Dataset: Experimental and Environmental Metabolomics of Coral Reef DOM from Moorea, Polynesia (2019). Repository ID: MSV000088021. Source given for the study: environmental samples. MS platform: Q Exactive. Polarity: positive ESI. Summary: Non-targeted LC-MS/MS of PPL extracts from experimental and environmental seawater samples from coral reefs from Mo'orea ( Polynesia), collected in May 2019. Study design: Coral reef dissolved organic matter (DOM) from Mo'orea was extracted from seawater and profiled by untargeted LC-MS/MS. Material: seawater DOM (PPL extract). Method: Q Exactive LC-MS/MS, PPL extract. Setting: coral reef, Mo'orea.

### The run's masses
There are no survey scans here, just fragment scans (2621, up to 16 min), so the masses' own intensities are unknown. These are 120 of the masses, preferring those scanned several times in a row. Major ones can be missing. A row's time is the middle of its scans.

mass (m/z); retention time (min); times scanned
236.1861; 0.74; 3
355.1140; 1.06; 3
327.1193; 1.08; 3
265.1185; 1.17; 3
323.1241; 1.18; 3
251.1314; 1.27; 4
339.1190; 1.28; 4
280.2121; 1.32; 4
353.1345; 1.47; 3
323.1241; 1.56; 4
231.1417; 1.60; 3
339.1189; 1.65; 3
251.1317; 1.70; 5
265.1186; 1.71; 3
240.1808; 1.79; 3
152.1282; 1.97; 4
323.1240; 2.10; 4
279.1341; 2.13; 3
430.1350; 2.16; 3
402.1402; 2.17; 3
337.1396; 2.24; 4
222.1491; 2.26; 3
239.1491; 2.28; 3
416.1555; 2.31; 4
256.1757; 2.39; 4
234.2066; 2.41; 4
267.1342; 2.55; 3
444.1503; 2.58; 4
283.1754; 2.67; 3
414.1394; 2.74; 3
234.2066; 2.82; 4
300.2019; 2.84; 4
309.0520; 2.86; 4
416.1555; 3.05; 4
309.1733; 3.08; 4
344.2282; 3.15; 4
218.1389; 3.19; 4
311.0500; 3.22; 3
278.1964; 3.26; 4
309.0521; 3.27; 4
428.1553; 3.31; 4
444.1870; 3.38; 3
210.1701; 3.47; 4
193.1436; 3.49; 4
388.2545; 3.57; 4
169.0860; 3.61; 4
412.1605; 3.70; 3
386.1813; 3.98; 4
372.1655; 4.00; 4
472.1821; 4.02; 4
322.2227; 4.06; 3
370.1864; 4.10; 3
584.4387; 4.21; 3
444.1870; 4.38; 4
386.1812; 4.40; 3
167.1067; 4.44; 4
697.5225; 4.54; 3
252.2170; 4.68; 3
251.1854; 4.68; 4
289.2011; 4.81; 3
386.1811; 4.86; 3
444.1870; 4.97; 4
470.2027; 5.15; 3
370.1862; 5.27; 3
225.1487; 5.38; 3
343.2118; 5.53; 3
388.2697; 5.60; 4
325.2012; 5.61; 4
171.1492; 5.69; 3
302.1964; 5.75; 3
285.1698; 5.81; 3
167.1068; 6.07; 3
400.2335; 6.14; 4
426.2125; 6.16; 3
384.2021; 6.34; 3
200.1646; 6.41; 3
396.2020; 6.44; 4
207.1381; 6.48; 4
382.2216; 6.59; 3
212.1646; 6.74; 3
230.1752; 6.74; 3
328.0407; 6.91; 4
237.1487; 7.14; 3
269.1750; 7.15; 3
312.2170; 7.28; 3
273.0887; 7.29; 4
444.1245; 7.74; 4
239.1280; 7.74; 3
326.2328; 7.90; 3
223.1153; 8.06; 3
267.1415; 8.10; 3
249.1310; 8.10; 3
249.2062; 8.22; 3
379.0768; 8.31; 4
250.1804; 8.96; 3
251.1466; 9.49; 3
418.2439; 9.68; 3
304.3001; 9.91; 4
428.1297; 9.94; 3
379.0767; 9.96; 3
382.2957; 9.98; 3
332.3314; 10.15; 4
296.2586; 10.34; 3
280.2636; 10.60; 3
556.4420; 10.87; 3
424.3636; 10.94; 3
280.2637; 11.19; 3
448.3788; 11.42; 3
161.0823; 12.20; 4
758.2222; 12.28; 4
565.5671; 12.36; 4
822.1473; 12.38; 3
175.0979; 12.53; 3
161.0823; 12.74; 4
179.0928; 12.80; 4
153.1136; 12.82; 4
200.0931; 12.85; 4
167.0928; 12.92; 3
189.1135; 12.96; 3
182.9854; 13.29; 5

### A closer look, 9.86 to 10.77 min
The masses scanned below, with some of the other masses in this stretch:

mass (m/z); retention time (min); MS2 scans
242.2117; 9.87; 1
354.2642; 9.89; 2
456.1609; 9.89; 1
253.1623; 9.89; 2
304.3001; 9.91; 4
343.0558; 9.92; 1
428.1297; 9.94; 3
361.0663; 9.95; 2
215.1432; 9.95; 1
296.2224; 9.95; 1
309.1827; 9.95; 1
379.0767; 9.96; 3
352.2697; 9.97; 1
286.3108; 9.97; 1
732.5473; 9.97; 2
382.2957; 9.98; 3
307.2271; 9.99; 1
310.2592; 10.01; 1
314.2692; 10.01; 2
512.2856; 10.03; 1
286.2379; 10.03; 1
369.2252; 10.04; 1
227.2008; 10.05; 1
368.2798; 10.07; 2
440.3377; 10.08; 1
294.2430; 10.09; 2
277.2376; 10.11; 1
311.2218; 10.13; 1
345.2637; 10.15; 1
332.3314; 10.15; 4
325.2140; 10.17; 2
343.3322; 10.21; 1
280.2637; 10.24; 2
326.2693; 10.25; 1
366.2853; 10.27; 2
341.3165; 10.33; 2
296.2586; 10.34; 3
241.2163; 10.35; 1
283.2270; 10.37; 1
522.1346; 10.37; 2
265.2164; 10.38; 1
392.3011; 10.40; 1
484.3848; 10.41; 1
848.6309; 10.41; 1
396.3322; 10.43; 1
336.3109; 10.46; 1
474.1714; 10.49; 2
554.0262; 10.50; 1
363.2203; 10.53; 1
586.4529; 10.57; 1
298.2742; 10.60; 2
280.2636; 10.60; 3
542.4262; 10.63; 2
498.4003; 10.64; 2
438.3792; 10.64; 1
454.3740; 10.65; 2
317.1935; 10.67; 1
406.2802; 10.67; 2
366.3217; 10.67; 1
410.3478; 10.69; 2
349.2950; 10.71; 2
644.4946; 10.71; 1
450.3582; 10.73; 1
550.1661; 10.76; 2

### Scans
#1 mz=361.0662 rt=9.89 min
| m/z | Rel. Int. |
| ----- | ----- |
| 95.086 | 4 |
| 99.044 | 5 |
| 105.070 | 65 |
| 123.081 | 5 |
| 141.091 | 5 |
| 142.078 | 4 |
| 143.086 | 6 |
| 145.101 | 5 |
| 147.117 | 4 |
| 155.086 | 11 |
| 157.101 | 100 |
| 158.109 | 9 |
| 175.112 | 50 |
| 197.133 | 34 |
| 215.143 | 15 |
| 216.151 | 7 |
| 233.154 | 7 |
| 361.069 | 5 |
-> By mass alone: 157.101 C12H13+, 155.086 C12H11+, 145.101 C11H13+, 143.086 C11H11+, 105.070 C8H9+. Candidate ion formulas, none certain: C16H18BrN4O+ 0.40.

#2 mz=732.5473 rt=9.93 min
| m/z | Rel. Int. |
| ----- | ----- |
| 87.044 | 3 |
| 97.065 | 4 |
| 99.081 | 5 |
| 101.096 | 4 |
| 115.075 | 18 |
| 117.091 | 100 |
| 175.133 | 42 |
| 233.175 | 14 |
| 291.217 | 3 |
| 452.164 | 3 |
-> Peaks explained: 233.175 C12H25O4+, 175.133 C9H19O3+, 117.091 C6H13O2+, 115.075 C6H11O2+. Likely PPG (12), CC(O)COC(C)COC(C)COC(C)COC(C)COC(C)COC(C)COC(C)COC(C)COC(C)COC(C)COC(C)CO (C36H74O13, [M+NH4]+). Class: Organooxygen compounds.
Ranked candidates for C36H74O13 [M+NH4]+: PPG (12), CC(O)COC(C)COC(C)COC(C)COC(C)COC(C)COC(C)COC(C)COC(C)COC(C)COC(C)COC(C)CO, p=89%; other, p=11%

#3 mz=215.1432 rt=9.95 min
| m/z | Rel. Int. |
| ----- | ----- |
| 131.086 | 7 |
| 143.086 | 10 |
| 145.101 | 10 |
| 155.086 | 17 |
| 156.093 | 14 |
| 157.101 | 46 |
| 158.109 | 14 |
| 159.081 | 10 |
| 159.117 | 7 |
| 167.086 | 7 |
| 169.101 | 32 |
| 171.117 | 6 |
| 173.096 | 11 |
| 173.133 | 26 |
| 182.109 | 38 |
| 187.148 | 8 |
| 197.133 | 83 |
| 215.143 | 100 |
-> Ion formula C15H19O+; adduct and structure open. Class: Prenol lipids.

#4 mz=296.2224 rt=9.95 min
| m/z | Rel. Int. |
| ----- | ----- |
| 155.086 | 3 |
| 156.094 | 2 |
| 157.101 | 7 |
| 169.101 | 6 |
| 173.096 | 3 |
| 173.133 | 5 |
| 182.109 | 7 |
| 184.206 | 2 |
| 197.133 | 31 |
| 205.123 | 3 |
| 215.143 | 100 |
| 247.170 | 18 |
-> Assigned ions: 247.170 C16H23O2+, 215.143 C15H19O+, 197.133 C15H17+, 157.101 C12H13+. Ion C17H30NO3+, likely [M+NH4]+ of C17H26O3; structure open.

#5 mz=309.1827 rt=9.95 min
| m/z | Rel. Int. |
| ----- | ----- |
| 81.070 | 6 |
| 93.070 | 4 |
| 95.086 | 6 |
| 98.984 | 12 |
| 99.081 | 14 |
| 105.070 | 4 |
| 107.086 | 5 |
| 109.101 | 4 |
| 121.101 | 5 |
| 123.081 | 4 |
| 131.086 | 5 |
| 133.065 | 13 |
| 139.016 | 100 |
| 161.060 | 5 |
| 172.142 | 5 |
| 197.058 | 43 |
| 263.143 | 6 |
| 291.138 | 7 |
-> Tentative composition C14H30O5P+.

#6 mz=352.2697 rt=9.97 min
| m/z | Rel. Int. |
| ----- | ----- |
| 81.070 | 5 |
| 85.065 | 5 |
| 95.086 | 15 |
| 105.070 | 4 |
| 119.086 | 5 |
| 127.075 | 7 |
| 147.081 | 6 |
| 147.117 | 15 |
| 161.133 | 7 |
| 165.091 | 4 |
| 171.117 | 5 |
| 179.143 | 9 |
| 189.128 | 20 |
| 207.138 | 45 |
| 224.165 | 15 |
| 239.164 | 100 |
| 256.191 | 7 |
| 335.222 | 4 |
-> Tentative composition C17H38NO6+. The call may need more than this one scan.

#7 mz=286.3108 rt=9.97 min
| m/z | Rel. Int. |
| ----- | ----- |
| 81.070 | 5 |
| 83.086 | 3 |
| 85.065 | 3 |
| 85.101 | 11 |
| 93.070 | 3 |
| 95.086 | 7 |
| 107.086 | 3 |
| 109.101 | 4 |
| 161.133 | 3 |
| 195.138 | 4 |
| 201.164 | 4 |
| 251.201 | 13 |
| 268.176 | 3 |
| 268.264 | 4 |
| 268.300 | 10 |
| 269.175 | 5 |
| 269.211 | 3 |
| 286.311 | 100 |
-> Precursor loses H2O to 268.300. Tentative composition C18H40NO+.

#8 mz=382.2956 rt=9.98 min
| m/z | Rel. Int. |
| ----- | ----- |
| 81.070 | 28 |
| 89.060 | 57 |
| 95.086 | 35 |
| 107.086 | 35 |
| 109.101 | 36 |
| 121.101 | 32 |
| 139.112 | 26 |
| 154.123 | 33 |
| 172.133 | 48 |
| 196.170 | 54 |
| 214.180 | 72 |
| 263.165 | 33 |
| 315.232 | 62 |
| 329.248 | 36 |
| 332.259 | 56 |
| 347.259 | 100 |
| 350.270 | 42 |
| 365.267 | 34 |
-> Precursor loses CH4O to 350.270, H2O + NH3 to 347.259. By mass alone: 172.133 C9H18NO2+, 109.101 C8H13+, 107.086 C8H11+, 95.086 C7H11+, 89.060 C4H9O2+.

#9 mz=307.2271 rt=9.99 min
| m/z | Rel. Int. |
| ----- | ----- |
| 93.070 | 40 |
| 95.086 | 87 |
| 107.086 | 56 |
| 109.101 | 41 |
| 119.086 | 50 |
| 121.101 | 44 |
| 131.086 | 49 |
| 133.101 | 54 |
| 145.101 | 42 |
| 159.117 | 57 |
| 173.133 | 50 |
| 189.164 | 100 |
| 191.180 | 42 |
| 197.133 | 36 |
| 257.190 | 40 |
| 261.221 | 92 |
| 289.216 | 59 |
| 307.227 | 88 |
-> Ion formula C19H31O3+; adduct and structure open.

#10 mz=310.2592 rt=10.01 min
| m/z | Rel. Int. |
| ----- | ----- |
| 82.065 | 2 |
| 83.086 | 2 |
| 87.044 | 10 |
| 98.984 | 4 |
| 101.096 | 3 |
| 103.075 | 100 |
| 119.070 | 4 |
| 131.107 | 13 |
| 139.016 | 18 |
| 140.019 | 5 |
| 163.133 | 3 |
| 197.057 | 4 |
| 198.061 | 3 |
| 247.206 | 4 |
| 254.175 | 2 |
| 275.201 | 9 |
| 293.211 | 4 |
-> By mass alone: 103.075 C5H11O2+, 87.044 C4H7O2+.

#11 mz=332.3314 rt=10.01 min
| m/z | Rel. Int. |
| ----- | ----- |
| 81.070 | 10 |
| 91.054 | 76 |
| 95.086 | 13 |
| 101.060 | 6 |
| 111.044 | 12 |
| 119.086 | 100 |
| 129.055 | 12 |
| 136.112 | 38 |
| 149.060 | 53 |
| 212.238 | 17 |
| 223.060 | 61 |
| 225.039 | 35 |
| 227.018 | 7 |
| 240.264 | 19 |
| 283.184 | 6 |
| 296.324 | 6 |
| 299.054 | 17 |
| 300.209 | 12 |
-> By mass alone: 136.112 C9H14N+, 119.086 C9H11+, 111.044 C6H7O2+, 95.086 C7H11+, 91.054 C7H7+.

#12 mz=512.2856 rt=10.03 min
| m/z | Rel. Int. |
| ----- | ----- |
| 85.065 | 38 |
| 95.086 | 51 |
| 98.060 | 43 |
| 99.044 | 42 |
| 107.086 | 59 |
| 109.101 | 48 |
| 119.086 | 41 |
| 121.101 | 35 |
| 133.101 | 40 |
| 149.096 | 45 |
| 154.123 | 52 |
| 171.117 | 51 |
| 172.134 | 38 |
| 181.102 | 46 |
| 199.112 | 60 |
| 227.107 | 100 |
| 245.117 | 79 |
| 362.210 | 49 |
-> Fragment formulas: 245.117 C15H17O3+, 227.107 C15H15O2+, 199.112 C14H15O+, 107.086 C8H11+. Ion formula C26H42NO9+; adduct and structure open.

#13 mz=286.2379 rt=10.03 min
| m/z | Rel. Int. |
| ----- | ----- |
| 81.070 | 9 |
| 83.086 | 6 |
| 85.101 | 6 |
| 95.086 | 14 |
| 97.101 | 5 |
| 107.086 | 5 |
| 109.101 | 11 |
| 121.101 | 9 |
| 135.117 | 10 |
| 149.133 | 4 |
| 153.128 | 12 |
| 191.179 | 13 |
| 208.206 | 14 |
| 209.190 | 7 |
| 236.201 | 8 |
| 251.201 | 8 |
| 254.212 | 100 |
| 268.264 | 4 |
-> Ion formula C16H32NO3+; adduct and structure open.

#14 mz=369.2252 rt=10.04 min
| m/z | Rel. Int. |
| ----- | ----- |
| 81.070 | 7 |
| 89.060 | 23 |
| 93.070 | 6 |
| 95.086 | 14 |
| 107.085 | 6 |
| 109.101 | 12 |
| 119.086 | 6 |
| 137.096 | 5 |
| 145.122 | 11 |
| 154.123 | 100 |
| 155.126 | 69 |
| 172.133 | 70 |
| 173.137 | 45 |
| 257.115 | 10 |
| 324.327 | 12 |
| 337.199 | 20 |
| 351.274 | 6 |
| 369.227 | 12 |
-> Precursor loses CH4O to 337.199. Tentative composition C18H34NaO6+. This scan alone may not settle the call. Some main peaks are unassigned, so the spectrum may be mixed.

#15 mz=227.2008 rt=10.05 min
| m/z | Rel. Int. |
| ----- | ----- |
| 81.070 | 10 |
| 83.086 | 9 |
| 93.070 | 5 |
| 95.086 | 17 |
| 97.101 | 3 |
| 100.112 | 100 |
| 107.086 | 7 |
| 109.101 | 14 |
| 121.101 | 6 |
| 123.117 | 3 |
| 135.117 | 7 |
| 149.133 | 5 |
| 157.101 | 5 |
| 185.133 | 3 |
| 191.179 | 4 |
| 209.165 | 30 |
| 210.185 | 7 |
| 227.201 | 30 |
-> Ion C14H27O2+, likely [M+H]+ of C14H26O2; structure open. Some main peaks are unassigned, so the spectrum may be mixed.

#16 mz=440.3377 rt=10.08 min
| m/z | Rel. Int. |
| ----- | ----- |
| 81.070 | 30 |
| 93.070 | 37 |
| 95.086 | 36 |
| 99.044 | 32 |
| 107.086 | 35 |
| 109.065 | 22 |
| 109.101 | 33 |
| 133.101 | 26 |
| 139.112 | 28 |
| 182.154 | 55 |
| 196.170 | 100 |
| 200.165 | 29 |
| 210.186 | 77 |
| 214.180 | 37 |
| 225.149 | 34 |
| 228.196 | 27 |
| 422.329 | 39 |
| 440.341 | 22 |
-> Tentative composition C25H46NO5+.

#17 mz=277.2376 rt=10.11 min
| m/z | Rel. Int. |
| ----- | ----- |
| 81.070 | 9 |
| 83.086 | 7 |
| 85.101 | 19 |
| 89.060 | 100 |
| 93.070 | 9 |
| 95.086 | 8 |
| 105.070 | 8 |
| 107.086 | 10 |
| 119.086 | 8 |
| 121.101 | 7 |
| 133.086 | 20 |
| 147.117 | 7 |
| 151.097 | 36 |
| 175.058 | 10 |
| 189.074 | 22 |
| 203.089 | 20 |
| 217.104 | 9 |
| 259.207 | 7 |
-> Ion C15H33O4+, likely [M+H]+ of C15H32O4; structure open. This scan alone may not settle the call.
Ranked candidates for C15H32O4 [M+H]+: 2-[2-(2-nonoxyethoxy)ethoxy]ethanol, CCCCCCCCCOCCOCCOCCO, p=40%; other, p=60%

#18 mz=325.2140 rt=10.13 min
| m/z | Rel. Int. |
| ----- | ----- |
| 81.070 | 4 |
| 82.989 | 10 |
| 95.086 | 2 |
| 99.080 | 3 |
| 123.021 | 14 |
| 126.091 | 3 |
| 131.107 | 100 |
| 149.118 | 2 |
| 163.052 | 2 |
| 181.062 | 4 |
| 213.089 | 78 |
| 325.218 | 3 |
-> Tentative composition C15H34O5P+.

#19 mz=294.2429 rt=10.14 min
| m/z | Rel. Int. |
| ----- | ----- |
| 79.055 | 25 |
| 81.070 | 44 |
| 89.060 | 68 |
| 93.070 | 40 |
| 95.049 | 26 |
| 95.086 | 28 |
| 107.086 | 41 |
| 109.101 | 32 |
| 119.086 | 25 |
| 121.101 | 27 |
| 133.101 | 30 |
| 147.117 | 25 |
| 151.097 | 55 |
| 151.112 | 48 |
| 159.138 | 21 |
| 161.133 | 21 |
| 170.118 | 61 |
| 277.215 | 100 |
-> Ion formula C18H32NO2+; adduct and structure open.

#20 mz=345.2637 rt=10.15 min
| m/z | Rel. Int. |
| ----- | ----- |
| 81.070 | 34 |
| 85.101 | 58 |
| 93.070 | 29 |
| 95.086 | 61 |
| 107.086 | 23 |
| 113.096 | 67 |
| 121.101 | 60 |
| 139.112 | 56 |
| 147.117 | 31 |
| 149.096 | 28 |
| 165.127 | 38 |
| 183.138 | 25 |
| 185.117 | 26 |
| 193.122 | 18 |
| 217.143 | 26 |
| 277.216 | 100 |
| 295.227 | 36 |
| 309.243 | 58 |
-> Precursor loses 2 H2O to 309.243. A weak lead: FA 18:1;O3 methyl ester, C19H36O5, [M+H]+.

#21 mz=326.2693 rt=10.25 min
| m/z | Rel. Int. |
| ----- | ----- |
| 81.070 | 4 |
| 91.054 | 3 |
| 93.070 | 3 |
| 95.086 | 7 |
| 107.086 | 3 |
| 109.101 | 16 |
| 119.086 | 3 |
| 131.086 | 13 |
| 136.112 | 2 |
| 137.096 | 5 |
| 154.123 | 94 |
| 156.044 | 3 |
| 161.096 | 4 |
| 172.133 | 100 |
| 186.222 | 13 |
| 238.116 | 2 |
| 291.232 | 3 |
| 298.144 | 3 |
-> Ion C19H36NO3+, likely [M+H]+ of C19H35NO3; structure open.
Ranked candidates for C19H35NO3 [M+H]+: 2-[1-[(decanoylamino)methyl]cyclohexyl]acetic acid, CCCCCCCCCC(=O)NCC1(CC(=O)O)CCCCC1, p=37%; other, p=63%

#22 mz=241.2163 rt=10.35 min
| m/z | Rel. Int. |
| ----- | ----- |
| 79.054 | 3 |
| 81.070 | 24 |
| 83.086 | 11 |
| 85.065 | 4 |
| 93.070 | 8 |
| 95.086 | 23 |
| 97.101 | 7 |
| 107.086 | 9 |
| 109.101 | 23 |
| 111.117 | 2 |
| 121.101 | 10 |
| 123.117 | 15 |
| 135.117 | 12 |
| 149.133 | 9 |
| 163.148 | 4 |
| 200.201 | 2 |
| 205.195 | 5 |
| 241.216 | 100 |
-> Ion C15H29O2+, likely [M+H]+ of C15H28O2; structure open.

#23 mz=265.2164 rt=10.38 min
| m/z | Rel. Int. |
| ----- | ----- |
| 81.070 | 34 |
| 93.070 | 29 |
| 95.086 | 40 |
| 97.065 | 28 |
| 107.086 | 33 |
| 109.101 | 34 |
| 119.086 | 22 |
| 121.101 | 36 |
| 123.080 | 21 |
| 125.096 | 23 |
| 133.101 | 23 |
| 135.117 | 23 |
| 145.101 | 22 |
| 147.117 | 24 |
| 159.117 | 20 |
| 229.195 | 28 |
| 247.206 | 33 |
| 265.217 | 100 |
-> Fragments: 247.206 C17H27O+, 121.101 C9H13+, 109.101 C8H13+, 107.086 C8H11+, 95.086 C7H11+, 81.070 C6H9+. Ion formula C17H29O2+; adduct and structure open.

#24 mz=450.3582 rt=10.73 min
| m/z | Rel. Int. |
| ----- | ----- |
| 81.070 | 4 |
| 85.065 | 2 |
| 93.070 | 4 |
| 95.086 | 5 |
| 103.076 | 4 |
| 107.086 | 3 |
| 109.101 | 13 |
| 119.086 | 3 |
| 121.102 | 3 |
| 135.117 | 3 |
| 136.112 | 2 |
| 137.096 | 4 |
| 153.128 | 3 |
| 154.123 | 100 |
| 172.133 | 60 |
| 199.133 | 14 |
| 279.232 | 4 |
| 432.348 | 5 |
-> Ion formula C27H48NO4+; adduct and structure open.

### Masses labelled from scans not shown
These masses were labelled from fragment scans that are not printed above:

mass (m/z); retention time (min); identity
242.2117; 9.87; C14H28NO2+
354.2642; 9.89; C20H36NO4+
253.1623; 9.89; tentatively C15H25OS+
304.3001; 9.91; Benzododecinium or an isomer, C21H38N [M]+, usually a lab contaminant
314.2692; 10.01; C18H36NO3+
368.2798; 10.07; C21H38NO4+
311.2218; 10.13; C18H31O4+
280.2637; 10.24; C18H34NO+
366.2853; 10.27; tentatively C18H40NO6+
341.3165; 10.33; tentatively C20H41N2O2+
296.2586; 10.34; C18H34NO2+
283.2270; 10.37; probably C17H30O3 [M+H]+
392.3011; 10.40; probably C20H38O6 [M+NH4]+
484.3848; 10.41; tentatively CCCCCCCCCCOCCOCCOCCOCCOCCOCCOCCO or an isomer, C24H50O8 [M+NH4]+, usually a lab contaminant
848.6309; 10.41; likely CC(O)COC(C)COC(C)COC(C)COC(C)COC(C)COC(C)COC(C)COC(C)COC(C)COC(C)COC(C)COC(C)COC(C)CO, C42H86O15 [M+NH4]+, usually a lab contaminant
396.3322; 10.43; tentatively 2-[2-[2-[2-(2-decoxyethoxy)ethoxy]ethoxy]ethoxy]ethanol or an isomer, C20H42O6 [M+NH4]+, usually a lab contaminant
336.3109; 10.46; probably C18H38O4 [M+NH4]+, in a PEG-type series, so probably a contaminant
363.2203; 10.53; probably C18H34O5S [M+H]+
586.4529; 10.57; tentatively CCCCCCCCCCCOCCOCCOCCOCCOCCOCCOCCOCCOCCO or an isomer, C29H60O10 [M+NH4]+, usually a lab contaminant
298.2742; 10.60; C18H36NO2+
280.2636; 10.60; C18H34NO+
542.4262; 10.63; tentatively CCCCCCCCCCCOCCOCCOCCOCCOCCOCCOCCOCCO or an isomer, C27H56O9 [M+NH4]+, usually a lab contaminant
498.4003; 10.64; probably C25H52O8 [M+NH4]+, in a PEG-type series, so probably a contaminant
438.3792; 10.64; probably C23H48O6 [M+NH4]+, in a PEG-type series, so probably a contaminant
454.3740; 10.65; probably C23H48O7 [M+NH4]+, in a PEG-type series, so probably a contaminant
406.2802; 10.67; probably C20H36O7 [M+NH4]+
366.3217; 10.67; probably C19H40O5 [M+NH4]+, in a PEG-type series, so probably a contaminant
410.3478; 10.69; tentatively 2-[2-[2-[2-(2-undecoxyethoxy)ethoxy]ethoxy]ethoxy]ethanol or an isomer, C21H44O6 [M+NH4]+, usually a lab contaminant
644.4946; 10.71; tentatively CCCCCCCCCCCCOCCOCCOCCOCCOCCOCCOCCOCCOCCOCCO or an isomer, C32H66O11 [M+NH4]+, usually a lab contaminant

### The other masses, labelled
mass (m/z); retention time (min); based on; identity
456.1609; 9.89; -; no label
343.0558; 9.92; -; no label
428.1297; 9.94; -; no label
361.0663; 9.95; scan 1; no label
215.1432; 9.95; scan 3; C15H19O+
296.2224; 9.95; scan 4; probably C17H26O3 [M+NH4]+
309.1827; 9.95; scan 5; tentatively C14H30O5P+
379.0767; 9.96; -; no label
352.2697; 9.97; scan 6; tentatively C17H38NO6+
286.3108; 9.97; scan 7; tentatively C18H40NO+
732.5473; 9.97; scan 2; likely PPG (12), C36H74O13 [M+NH4]+, usually a lab contaminant
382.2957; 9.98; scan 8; no label
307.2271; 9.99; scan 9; C19H31O3+
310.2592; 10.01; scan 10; no label
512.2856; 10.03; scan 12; C26H42NO9+
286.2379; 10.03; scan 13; C16H32NO3+
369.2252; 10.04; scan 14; tentatively C18H34NaO6+ (the spectrum may be mixed)
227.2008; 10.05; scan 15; probably C14H26O2 [M+H]+ (the spectrum may be mixed)
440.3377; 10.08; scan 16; tentatively C25H46NO5+
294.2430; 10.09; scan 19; C18H32NO2+
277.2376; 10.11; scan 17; probably C15H32O4 [M+H]+
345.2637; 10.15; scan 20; tentatively FA 18:1;O3 methyl ester, C19H36O5 [M+H]+
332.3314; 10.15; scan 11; no label
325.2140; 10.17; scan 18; tentatively C15H34O5P+
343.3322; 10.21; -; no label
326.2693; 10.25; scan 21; probably C19H35NO3 [M+H]+, in a PEG-type series, so probably a contaminant
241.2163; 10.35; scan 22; probably C15H28O2 [M+H]+
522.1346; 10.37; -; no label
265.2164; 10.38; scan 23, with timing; probably [M+H-H2O]+ of the molecule that gives 283.2270 (C17H30O3)
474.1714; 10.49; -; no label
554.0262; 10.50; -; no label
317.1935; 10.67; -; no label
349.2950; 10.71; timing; probably [M+H]+ of the molecule that gives 366.3217 (C19H40O5), in a PEG-type series, so probably a contaminant
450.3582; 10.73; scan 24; C27H48NO4+
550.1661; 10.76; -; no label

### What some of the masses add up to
- At 10.37 min, 2 masses probably come from one molecule, C17H30O3: 283.2270 [M+H]+ and 265.2164 [M+H-H2O]+.
- At 10.67 min, 2 masses probably come from one molecule, C19H40O5, in a PEG-type series, so probably a contaminant: 366.3217 [M+NH4]+ and 349.2950 [M+H]+.